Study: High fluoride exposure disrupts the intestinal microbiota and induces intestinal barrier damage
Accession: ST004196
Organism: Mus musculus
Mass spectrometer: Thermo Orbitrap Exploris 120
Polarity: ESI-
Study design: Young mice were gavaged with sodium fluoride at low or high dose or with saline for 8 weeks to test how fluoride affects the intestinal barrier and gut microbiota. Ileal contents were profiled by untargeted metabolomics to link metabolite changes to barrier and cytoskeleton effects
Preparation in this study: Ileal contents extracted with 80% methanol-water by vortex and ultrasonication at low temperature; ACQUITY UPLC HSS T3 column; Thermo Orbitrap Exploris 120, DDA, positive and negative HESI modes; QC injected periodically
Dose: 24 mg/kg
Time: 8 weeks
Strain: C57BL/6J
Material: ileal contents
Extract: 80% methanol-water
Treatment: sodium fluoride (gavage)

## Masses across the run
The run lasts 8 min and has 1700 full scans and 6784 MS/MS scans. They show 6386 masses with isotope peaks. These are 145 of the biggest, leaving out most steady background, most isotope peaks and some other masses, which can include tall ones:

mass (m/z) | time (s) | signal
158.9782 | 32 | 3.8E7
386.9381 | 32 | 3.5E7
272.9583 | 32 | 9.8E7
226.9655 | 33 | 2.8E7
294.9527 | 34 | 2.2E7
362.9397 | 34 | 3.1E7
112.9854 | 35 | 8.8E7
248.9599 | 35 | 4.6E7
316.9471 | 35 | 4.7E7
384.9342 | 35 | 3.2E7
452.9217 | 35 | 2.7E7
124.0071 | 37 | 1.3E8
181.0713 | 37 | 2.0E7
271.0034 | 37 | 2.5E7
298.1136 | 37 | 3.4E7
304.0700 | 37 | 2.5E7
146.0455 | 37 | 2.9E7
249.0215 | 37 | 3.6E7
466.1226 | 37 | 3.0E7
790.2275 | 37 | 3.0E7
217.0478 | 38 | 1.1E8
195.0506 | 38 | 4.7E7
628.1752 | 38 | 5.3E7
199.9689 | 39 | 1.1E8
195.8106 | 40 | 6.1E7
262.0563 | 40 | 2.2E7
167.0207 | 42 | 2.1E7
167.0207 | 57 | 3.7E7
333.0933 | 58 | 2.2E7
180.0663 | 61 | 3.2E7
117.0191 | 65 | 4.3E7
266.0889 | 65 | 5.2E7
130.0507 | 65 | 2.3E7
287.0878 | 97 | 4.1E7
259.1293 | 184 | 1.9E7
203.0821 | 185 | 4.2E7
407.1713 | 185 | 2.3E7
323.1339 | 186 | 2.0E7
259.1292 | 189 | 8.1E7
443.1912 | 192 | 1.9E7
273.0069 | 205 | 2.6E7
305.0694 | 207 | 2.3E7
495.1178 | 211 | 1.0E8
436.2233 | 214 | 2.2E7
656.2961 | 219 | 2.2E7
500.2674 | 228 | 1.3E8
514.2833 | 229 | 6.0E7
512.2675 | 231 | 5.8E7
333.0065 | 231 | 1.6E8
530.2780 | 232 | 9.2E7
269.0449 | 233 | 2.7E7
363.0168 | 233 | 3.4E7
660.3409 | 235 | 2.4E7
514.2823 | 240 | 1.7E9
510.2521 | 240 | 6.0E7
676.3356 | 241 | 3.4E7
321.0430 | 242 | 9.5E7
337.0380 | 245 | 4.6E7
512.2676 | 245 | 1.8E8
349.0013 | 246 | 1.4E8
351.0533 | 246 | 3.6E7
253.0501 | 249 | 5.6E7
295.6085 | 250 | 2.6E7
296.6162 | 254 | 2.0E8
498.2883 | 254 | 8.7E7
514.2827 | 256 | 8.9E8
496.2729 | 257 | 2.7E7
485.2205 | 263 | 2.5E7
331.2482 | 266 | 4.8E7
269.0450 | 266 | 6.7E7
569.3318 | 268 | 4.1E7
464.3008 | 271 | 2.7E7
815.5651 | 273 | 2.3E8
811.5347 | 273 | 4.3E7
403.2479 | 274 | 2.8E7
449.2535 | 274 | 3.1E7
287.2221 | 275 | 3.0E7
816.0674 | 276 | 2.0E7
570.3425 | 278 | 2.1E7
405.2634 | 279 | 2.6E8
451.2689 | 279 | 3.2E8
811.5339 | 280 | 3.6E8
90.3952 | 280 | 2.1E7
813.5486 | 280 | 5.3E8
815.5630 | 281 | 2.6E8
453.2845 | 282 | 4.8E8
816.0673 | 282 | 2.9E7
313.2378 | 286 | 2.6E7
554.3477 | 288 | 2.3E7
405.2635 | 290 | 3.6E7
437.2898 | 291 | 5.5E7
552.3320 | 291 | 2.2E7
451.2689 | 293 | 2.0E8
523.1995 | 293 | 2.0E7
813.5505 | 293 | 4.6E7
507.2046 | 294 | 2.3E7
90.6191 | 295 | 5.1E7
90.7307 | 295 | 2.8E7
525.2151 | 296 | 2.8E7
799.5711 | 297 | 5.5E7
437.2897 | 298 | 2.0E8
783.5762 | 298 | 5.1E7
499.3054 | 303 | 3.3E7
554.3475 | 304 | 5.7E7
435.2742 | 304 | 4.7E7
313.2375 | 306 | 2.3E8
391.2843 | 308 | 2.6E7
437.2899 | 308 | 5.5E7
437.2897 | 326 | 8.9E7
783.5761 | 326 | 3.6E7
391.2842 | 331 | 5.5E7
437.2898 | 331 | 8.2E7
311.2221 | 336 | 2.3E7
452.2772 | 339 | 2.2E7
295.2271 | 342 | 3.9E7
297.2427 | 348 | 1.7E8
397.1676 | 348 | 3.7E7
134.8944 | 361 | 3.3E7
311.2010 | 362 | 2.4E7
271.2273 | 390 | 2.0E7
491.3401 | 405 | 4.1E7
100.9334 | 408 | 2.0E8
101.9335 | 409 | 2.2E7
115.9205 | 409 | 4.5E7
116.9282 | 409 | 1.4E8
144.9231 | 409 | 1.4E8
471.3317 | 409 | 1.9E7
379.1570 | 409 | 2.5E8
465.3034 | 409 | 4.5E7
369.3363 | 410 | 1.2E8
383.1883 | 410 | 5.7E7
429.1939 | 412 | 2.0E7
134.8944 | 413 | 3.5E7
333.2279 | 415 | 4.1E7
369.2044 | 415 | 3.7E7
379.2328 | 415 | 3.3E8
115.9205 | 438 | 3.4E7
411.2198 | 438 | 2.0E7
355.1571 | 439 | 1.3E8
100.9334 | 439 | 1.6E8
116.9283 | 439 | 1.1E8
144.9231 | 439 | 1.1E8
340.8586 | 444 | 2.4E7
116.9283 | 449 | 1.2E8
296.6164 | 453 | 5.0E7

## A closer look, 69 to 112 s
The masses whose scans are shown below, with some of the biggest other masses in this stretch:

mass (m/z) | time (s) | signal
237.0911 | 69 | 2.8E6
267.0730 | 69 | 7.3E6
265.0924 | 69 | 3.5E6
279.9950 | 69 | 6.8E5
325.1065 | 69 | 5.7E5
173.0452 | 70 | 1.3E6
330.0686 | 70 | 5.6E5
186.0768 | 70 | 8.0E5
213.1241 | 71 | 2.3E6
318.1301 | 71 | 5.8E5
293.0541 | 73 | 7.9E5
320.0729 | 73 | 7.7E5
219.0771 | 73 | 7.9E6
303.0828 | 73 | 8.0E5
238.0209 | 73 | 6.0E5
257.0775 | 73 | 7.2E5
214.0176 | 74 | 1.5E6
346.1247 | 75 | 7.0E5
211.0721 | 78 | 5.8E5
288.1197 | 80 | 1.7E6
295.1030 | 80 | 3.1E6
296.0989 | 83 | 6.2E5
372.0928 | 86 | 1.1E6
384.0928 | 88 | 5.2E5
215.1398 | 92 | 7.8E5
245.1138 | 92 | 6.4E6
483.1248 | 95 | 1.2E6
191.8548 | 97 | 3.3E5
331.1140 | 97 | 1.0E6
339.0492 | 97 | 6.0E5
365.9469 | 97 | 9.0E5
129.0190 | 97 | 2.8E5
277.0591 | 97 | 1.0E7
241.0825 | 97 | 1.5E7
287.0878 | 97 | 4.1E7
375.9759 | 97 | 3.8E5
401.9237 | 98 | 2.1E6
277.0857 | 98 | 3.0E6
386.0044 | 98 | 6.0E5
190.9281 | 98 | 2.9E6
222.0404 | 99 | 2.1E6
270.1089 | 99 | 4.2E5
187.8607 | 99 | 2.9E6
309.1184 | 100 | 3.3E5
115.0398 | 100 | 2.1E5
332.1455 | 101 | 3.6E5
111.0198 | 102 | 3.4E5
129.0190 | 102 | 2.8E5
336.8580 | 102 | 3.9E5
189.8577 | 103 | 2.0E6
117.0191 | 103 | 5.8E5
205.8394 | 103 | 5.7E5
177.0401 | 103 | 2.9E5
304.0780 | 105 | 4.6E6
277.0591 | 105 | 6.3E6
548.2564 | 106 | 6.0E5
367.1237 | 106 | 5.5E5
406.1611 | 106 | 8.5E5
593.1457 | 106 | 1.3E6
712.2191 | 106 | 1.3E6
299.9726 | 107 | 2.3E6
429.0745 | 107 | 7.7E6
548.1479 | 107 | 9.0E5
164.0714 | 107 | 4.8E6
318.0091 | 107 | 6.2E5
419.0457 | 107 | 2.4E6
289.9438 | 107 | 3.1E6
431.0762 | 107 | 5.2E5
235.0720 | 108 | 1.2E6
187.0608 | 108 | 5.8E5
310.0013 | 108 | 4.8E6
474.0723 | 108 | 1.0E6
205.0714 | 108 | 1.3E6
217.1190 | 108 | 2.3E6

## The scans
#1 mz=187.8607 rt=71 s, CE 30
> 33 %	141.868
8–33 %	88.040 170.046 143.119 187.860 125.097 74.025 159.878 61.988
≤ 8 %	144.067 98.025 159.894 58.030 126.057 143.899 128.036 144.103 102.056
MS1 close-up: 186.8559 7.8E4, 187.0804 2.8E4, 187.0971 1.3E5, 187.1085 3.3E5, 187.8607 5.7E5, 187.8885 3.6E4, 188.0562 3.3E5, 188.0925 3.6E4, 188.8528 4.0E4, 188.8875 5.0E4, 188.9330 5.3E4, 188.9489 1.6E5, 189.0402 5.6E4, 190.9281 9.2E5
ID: Likely inorganic or metal-containing ion. (p = 0.80) The spectrum may be mixed.

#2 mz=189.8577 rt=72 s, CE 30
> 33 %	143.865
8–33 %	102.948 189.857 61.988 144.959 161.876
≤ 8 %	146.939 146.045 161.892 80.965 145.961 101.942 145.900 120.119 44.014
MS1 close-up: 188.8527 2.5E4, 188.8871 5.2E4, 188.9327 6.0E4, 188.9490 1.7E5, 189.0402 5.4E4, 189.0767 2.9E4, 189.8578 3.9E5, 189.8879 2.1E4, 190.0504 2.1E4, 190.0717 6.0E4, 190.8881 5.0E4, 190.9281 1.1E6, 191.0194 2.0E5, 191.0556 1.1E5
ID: Likely inorganic or metal-containing ion. (p = 0.80)

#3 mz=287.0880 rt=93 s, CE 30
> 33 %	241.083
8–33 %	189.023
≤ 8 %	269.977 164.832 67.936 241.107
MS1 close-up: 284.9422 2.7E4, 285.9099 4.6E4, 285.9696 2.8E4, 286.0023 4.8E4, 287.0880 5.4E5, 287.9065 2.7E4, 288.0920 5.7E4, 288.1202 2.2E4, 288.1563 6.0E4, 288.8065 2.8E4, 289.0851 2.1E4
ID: The ion is C11H15N2O7-. Another ion of the same compound would help confirm this. (p = 0.96).
Peaks:
  241.083 C10H13N2O5-

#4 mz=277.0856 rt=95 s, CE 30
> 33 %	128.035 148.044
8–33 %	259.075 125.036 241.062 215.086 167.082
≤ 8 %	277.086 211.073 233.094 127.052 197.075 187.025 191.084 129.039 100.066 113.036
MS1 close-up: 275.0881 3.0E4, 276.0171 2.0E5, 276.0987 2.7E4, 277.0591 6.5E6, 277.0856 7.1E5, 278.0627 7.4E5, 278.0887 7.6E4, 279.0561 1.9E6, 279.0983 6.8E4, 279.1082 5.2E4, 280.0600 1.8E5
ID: C10H18N2O5S, seen as [M-H]-. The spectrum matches gamma-Glutamylmethionine, CSCCC(NC(=O)CCC(N)C(=O)O)C(=O)O (MSI level 2). Belongs to Organic acids and derivatives > Carboxylic acids and derivatives.
Peaks:
  128.035 C5H6NO3-
  148.044 C5H10NO2S-
  167.082 C8H11N2O2-
  197.075 C9H13N2OS-
  211.073 C9H11N2O4-
  215.086 C9H15N2O2S-
  259.075 C10H15N2O4S-
  277.086 C10H17N2O5S- (precursor)

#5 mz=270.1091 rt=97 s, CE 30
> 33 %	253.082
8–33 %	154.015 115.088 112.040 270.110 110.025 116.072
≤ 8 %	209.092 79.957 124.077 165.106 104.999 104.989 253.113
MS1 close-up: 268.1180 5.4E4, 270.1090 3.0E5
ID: Ion formula probably C11H16N3O5-. (p = 0.83).
Peaks:
  110.025 C5H4NO2-
  112.040 C5H6NO2-
  115.088 C5H11N2O-
  116.072 C5H10NO2-
  124.077 C7H10NO-
  154.015 C6H4NO4-
  253.082 C11H13N2O5-
  270.110 C11H16N3O5- (precursor)

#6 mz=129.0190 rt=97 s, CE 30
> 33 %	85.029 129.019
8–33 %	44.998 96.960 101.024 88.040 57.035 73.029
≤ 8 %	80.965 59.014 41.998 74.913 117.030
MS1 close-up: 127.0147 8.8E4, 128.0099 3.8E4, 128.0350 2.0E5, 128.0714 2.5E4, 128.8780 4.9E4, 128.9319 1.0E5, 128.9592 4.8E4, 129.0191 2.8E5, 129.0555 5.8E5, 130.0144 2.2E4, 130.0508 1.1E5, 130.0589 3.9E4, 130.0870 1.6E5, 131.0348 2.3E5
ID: Ion C5H5O4-, likely [M-H]- of C5H6O4; structure open. (p = 0.93).
Structure candidates for C5H6O4 [M-H]-, most likely first:
  Citraconic acid, CC(=CC(=O)O)C(=O)O 16%
  2-methyl-3,4-dioxobutanoic acid, CC(C(=O)O)C(=O)C=O 7%
  O=C1CCC(C(=O)O)O1 4%
  2,5-dioxopentanoic acid, O=CCCC(=O)C(=O)O 4%
  not listed 69%
Peaks:
  44.998 CHO2-
  57.035 C3H5O-
  59.014 C2H3O2-
  73.029 C3H5O2-
  85.029 C4H5O2-
  101.024 C4H5O3-
  129.019 C5H5O4- (precursor)

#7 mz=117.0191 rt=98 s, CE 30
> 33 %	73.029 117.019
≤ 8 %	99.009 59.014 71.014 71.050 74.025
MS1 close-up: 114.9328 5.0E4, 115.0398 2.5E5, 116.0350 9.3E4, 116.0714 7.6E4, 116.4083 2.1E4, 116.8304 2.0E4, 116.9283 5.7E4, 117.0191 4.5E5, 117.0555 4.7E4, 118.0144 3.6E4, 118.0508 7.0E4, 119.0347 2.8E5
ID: The ion is C4H5O4-. (p = 1.00).
Peaks:
  59.014 C2H3O2-
  71.014 C3H3O2-
  73.029 C3H5O2-
  99.009 C4H3O3-
  117.019 C4H5O4- (precursor)

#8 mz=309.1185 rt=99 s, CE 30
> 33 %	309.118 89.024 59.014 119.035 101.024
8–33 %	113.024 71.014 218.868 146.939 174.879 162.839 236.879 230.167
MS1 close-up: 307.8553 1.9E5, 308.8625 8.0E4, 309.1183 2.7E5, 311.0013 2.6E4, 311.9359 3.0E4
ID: The ion is C12H21O9-. (p = 1.00).
Peaks:
  59.014 C2H3O2-
  71.014 C3H3O2-
  89.024 C3H5O3-
  101.024 C4H5O3-
  113.024 C5H5O3-
  119.035 C4H7O4-
  309.118 C12H21O9- (precursor)

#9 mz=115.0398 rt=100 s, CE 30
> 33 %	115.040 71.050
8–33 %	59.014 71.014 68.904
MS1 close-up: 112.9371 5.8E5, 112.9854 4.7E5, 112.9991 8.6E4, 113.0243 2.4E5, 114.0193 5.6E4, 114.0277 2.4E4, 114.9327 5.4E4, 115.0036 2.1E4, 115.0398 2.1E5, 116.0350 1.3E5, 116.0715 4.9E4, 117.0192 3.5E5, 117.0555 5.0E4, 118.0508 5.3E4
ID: Ion C5H7O3-, likely [M-H]- of C5H8O3; structure open. (p = 0.98).
Peaks:
  59.014 C2H3O2-
  71.014 C3H3O2-
  71.050 C4H7O-
  115.040 C5H7O3- (precursor)

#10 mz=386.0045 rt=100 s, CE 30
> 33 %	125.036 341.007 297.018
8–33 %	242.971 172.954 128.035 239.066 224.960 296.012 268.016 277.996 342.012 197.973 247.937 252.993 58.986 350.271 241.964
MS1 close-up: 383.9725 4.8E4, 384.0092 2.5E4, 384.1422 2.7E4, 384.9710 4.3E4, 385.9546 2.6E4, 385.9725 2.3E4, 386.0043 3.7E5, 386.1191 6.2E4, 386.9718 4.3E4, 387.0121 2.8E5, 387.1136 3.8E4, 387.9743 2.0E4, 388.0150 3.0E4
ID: No annotation.

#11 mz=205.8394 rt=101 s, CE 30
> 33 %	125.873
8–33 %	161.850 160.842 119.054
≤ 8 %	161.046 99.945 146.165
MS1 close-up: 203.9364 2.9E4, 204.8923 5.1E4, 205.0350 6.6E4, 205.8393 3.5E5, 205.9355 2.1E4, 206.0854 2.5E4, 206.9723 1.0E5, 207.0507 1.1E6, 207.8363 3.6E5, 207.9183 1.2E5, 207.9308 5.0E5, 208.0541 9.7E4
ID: Likely inorganic or metal-containing ion. (p = 0.80)

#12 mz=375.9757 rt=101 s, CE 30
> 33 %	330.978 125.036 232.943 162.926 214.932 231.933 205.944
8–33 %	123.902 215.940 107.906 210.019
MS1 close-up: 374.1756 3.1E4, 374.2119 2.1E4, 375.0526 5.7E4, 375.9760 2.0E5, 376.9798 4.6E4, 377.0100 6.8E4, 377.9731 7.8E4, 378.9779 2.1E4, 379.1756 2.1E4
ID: Likely inorganic or metal-containing ion. (p = 0.80)

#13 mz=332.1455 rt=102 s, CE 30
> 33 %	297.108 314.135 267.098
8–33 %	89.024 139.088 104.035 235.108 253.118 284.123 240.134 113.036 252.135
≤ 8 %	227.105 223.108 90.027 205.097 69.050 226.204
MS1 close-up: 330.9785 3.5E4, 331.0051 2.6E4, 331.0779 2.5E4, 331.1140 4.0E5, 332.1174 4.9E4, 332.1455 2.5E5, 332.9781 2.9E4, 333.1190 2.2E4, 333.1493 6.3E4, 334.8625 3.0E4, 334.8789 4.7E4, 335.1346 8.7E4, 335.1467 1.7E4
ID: Ion C13H22N3O7-, likely [M-H]- of C13H23N3O7; structure open. (p = 0.98).
Structure candidates for C13H23N3O7 [M-H]-, most likely first:
  Asp-Leu-Ser, CC(C)CC(NC(=O)C(N)CC(=O)O)C(=O)NC(CO)C(=O)O 21%
  Asp-Ile-Ser, CCC(C)C(NC(=O)C(N)CC(=O)O)C(=O)NC(CO)C(=O)O 11%
  not listed 68%
Peaks:
  89.024 C3H5O3-
  104.035 C3H6NO3-
  113.036 C4H5N2O2-
  139.088 C7H11N2O-
  205.097 C11H13N2O2-
  223.108 C11H15N2O3-
  235.108 C12H15N2O3-
  252.135 C12H18N3O3-
  253.118 C12H17N2O4-
  267.098 C12H15N2O5-
  297.108 C13H17N2O6-
  314.135 C13H20N3O6-

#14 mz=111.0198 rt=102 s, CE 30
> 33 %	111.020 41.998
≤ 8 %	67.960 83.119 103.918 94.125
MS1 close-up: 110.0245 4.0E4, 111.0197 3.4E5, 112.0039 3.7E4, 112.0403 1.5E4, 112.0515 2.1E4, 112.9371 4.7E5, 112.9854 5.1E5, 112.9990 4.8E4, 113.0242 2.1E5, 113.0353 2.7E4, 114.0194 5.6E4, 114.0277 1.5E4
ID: Ion C4H3N2O2-, likely [M-H]- of C4H4N2O2; structure open. (p = 0.71).
Structure candidates for C4H4N2O2 [M-H]-, most likely first:
  Uracil, O=c1cc[nH]c(=O)[nH]1 36%
  not listed 64%
Peaks:
  41.998 CNO-
  111.020 C4H3N2O2- (precursor)

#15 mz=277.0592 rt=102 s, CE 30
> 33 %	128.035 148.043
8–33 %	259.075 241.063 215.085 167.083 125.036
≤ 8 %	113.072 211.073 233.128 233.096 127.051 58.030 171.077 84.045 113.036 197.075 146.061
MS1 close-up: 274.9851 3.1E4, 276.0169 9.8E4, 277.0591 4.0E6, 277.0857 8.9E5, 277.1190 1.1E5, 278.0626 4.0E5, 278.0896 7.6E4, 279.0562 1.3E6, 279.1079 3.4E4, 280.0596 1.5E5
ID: Appears at about the same time as scan 3, and together they fit one molecule, C10H14N2O5, as [M+HCOO]- there and [M+Cl]- here. [M+Cl]- of C10H14N2O5, probably Thymidine, Cc1cn(C2CC(O)C(CO)O2)c(=O)[nH]c1=O. (p = 0.87).
Structure candidates for C10H14N2O5 [M+Cl]-, most likely first:
  Thymidine, Cc1cn(C2CC(O)C(CO)O2)c(=O)[nH]c1=O 87%
  not listed 13%
Peaks:
  113.072 C5H9N2O-
  125.036 C5H5N2O2-
  128.035 C5H6NO3-
  167.083 C8H11N2O2-

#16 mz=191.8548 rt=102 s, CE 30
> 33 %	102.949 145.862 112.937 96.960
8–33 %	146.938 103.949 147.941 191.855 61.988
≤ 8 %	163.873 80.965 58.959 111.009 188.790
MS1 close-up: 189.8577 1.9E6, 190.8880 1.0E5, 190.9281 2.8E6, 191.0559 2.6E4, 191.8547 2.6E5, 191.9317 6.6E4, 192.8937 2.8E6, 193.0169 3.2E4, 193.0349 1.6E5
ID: Likely inorganic or metal-containing ion. (p = 0.80)

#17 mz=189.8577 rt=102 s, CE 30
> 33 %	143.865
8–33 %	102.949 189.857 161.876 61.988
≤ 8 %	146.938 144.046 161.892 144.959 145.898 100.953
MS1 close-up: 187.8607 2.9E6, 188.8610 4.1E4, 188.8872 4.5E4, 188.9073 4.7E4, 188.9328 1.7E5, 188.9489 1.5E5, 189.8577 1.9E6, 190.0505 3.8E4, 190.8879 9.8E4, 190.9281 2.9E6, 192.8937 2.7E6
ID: Likely inorganic or metal-containing ion. This scan alone may not settle the call. (p = 0.78)

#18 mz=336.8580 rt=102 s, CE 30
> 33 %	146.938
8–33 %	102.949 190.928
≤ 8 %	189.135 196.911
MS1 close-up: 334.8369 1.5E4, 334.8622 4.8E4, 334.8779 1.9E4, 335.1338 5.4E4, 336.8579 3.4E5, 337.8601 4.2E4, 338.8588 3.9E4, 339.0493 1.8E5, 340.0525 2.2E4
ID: Likely inorganic or metal-containing ion. (p = 0.80)

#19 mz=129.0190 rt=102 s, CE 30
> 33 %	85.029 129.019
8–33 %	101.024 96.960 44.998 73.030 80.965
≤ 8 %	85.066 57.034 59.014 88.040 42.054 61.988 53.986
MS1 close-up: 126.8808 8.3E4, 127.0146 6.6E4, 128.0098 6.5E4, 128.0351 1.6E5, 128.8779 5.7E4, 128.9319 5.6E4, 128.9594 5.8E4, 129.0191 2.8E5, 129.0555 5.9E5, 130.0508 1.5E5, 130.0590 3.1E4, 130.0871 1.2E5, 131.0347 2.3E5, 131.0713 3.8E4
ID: Ion C5H5O4-, likely [M-H]- of C5H6O4; structure open. (p = 0.93).
Structure candidates for C5H6O4 [M-H]-, most likely first:
  Citraconic acid, CC(=CC(=O)O)C(=O)O 16%
  2-methyl-3,4-dioxobutanoic acid, CC(C(=O)O)C(=O)C=O 7%
  O=C1CCC(C(=O)O)O1 4%
  2,5-dioxopentanoic acid, O=CCCC(=O)C(=O)O 4%
  not listed 69%
Peaks:
  44.998 CHO2-
  57.034 C3H5O-
  59.014 C2H3O2-
  73.030 C3H5O2-
  85.029 C4H5O2-
  101.024 C4H5O3-
  129.019 C5H5O4- (precursor)

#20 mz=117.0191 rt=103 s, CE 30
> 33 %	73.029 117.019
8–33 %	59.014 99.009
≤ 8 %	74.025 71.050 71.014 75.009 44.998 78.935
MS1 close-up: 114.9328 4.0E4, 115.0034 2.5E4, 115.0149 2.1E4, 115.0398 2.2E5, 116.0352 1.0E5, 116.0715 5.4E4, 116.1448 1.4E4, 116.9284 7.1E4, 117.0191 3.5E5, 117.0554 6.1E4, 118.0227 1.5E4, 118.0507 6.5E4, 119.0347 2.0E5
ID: The ion is C4H5O4-. (p = 1.00).
Peaks:
  59.014 C2H3O2-
  73.029 C3H5O2-
  99.009 C4H3O3-
  117.019 C4H5O4- (precursor)

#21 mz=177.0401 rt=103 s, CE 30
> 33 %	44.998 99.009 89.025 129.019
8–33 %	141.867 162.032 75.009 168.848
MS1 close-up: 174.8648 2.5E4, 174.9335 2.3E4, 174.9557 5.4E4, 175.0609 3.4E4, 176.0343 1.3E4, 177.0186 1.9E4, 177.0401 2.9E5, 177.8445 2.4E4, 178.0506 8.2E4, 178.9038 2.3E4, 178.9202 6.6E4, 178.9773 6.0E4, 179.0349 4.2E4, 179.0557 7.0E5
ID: The ion is C6H9O6-. (p = 1.00).
Peaks:
  44.998 CHO2-
  75.009 C2H3O3-
  89.025 C3H5O3-
  99.009 C4H3O3-
  129.019 C5H5O4-

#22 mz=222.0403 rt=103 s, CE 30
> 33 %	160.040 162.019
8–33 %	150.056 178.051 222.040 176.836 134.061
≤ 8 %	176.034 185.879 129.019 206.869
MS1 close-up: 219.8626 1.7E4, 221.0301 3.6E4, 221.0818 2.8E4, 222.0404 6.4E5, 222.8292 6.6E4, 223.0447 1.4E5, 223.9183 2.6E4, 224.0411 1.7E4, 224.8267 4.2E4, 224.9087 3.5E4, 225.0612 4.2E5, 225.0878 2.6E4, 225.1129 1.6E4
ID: The ion is C10H8NO5-. (p = 1.00). Likely class: Indoles and derivatives.
Peaks:
  134.061 C8H8NO-
  150.056 C8H8NO2-
  160.040 C9H6NO2-
  178.051 C9H8NO3-
  222.040 C10H8NO5- (precursor)

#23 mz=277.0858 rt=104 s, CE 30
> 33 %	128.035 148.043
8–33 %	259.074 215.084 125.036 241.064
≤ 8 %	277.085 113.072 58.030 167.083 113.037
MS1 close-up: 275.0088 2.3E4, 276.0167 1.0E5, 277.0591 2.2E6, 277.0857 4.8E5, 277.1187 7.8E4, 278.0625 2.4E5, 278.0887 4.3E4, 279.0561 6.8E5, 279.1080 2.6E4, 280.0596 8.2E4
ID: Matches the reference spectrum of gamma-Glutamylmethionine. Formula C10H18N2O5S, ion [M-H]-, structure CSCCC(NC(=O)CCC(N)C(=O)O)C(=O)O. Belongs to Organic acids and derivatives / Carboxylic acids and derivatives.
Peaks:
  128.035 C5H6NO3-
  148.043 C5H10NO2S-
  167.083 C8H11N2O2-
  241.064 C10H13N2O3S-
  259.074 C10H15N2O4S-
  277.085 C10H17N2O5S- (precursor)

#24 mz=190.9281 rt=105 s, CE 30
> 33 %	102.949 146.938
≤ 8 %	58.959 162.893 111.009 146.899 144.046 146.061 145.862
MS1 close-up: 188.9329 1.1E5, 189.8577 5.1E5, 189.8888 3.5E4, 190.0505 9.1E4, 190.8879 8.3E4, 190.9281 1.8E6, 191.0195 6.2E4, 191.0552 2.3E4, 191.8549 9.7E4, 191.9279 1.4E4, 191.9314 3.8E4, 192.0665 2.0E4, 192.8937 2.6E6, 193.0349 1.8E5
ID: Likely inorganic or metal-containing ion. (p = 0.80)

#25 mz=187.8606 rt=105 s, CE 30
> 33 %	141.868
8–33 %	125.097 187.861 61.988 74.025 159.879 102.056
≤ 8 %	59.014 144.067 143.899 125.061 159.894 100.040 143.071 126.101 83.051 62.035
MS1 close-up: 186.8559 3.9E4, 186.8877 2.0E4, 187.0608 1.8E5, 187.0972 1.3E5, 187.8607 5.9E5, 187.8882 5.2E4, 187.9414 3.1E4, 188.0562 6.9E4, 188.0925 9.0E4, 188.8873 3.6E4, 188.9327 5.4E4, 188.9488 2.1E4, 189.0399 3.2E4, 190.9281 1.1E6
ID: Likely inorganic or metal-containing ion. (p = 0.80) The spectrum may be mixed.

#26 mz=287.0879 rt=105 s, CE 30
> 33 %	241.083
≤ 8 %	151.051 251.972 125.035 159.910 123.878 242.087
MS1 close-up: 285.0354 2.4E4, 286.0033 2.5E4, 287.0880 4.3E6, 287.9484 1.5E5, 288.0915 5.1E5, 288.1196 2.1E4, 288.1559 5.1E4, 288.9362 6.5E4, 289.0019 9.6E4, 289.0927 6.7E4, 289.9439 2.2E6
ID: Comes out with scan 15, and together they fit one molecule, C10H14N2O5, as [M+Cl]- there and [M+HCOO]- here. That would make the ion C11H15N2O7-.
Peaks:
  151.051 C7H7N2O2-
  241.083 C10H13N2O5-

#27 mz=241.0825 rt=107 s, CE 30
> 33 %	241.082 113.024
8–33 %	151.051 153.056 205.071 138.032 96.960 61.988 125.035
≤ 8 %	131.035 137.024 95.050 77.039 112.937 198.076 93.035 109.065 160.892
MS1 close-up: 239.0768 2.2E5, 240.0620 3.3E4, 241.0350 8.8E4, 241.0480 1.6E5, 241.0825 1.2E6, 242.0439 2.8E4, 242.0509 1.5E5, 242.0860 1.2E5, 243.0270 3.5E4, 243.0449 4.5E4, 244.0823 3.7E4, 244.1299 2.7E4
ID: Appears at about the same time as scan 15, and the two masses fit one molecule, C10H14N2O5, as [M+Cl]- there and [M-H]- here. The ion is then C10H13N2O5-.
Peaks:
  77.039 C6H5-
  93.035 C6H5O-
  95.050 C6H7O-
  109.065 C7H9O-
  113.024 C5H5O3-
  125.035 C5H5N2O2-
  131.035 C5H7O4-
  137.024 C7H5O3-
  138.032 C7H6O3-•
  151.051 C7H7N2O2-
  153.056 C8H9O3-
  198.076 C9H12NO4-
  241.082 C10H13N2O5- (precursor)

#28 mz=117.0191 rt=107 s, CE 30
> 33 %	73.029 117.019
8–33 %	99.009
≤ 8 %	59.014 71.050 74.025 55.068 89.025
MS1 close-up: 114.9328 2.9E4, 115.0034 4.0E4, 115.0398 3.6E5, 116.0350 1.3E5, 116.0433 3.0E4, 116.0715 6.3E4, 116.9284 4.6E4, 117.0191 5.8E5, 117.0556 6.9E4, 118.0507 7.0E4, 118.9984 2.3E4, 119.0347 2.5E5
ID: The ion is C4H5O4-. (p = 1.00).
Peaks:
  59.014 C2H3O2-
  73.029 C3H5O2-
  99.009 C4H3O3-
  117.019 C4H5O4- (precursor)

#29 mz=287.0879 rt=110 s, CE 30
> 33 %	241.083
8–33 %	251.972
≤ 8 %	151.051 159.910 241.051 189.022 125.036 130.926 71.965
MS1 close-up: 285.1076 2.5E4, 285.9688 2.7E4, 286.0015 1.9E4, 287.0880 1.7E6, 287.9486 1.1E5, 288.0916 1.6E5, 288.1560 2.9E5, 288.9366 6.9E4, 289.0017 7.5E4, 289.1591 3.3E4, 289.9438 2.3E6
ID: Comes out with scan 15, and the two masses fit one molecule, C10H14N2O5, as [M+Cl]- there and [M+HCOO]- here. That would make the ion C11H15N2O7-.
Peaks:
  151.051 C7H7N2O2-
  241.083 C10H13N2O5-

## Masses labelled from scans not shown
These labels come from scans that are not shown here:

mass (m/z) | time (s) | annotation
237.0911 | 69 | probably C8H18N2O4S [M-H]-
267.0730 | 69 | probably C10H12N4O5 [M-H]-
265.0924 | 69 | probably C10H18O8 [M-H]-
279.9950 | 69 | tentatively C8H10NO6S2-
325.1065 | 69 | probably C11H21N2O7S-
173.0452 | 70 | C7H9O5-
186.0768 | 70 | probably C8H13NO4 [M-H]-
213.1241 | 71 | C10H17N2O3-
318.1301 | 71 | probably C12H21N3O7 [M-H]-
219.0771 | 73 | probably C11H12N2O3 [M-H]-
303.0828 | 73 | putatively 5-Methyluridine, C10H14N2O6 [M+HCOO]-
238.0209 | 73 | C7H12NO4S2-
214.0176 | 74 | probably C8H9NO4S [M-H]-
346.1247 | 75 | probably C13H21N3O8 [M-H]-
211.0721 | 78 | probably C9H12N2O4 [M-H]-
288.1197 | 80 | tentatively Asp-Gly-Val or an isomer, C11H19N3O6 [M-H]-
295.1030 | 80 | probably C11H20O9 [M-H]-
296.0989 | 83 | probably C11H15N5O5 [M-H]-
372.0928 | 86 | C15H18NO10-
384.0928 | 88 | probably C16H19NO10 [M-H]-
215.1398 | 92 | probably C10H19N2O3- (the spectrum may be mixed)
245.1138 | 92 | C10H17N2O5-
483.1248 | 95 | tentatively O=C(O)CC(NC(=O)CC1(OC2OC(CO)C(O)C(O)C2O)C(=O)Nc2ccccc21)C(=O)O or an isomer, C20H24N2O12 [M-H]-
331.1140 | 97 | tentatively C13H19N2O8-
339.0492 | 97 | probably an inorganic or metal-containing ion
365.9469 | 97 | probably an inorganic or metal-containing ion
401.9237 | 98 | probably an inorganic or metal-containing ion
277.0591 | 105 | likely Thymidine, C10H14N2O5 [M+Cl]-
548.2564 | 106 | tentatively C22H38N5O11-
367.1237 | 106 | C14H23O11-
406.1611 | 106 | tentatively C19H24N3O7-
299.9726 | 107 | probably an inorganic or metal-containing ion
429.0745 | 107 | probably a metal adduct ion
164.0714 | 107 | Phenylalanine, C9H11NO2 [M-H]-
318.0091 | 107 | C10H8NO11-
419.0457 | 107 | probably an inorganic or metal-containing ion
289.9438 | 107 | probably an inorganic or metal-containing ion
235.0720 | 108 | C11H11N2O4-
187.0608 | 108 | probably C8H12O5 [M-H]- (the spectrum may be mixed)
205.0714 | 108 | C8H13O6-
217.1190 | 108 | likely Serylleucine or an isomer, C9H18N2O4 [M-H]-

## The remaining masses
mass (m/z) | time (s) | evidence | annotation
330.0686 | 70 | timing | probably [M+NO3]- of the molecule that gives 267.0730 (C10H12N4O5)
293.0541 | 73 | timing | probably [M+Cl]- of the molecule that gives 303.0828 (putatively 5-Methyluridine)
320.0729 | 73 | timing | probably [M+NO3]- of the molecule that gives 303.0828 (putatively 5-Methyluridine)
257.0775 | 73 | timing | probably [M-H]- of the molecule that gives 303.0828 (putatively 5-Methyluridine)
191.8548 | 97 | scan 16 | probably an inorganic or metal-containing ion
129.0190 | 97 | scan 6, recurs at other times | probably C5H6O4 [M-H]- (perhaps background, or a peak's tail)
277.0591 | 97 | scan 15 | likely Thymidine, C10H14N2O5 [M+Cl]-
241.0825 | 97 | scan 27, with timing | probably [M-H]- of the molecule that gives 277.0591 (likely Thymidine)
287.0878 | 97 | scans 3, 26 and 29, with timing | probably [M+HCOO]- of the molecule that gives 277.0591 (likely Thymidine)
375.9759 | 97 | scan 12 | probably an inorganic or metal-containing ion
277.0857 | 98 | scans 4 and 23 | putatively gamma-Glutamylmethionine, C10H18N2O5S [M-H]-
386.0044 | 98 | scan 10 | unknown
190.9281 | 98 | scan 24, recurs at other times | probably an inorganic or metal-containing ion (perhaps background, or a peak's tail)
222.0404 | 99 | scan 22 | C10H8NO5-
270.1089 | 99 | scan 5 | tentatively C11H16N3O5-
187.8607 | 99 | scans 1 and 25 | probably an inorganic or metal-containing ion
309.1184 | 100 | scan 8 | C12H21O9-
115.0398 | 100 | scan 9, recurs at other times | probably C5H8O3 [M-H]- (perhaps background, or a peak's tail)
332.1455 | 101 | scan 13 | probably C13H23N3O7 [M-H]-
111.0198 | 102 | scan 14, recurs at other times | probably C4H4N2O2 [M-H]- (perhaps background, or a peak's tail)
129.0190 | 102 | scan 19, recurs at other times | probably C5H6O4 [M-H]- (perhaps background, or a peak's tail)
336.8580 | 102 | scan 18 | probably an inorganic or metal-containing ion
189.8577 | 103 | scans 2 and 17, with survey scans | probably an isotope peak of 187.8607
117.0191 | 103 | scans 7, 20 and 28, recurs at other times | C4H5O4- (perhaps background, or a peak's tail)
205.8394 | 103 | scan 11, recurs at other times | probably an inorganic or metal-containing ion (perhaps background, or a peak's tail)
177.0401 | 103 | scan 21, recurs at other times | C6H9O6- (perhaps background, or a peak's tail)
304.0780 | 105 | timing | probably [M+NO3]- of the molecule that gives 277.0591 (likely Thymidine)
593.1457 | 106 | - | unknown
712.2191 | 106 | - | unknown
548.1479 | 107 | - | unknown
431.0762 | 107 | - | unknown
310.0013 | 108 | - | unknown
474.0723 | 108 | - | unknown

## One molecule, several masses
- At 69 s, 2 masses probably come from one molecule, C10H12N4O5: 267.0730 [M-H]- and 330.0686 [M+NO3]-.
- At 73 s, 4 masses probably come from one molecule, putatively 5-Methyluridine (C10H14N2O6): 303.0828 [M+HCOO]-, 257.0775 [M-H]-, 293.0541 [M+Cl]- and 320.0729 [M+NO3]-.
- At 97 s, 3 masses probably come from one molecule, likely Thymidine (C10H14N2O5): 277.0591 [M+Cl]-, 241.0825 [M-H]- and 287.0878 [M+HCOO]-.
- At 105 s, 2 masses probably come from one molecule, likely Thymidine (C10H14N2O5): 277.0591 [M+Cl]- and 304.0780 [M+NO3]-.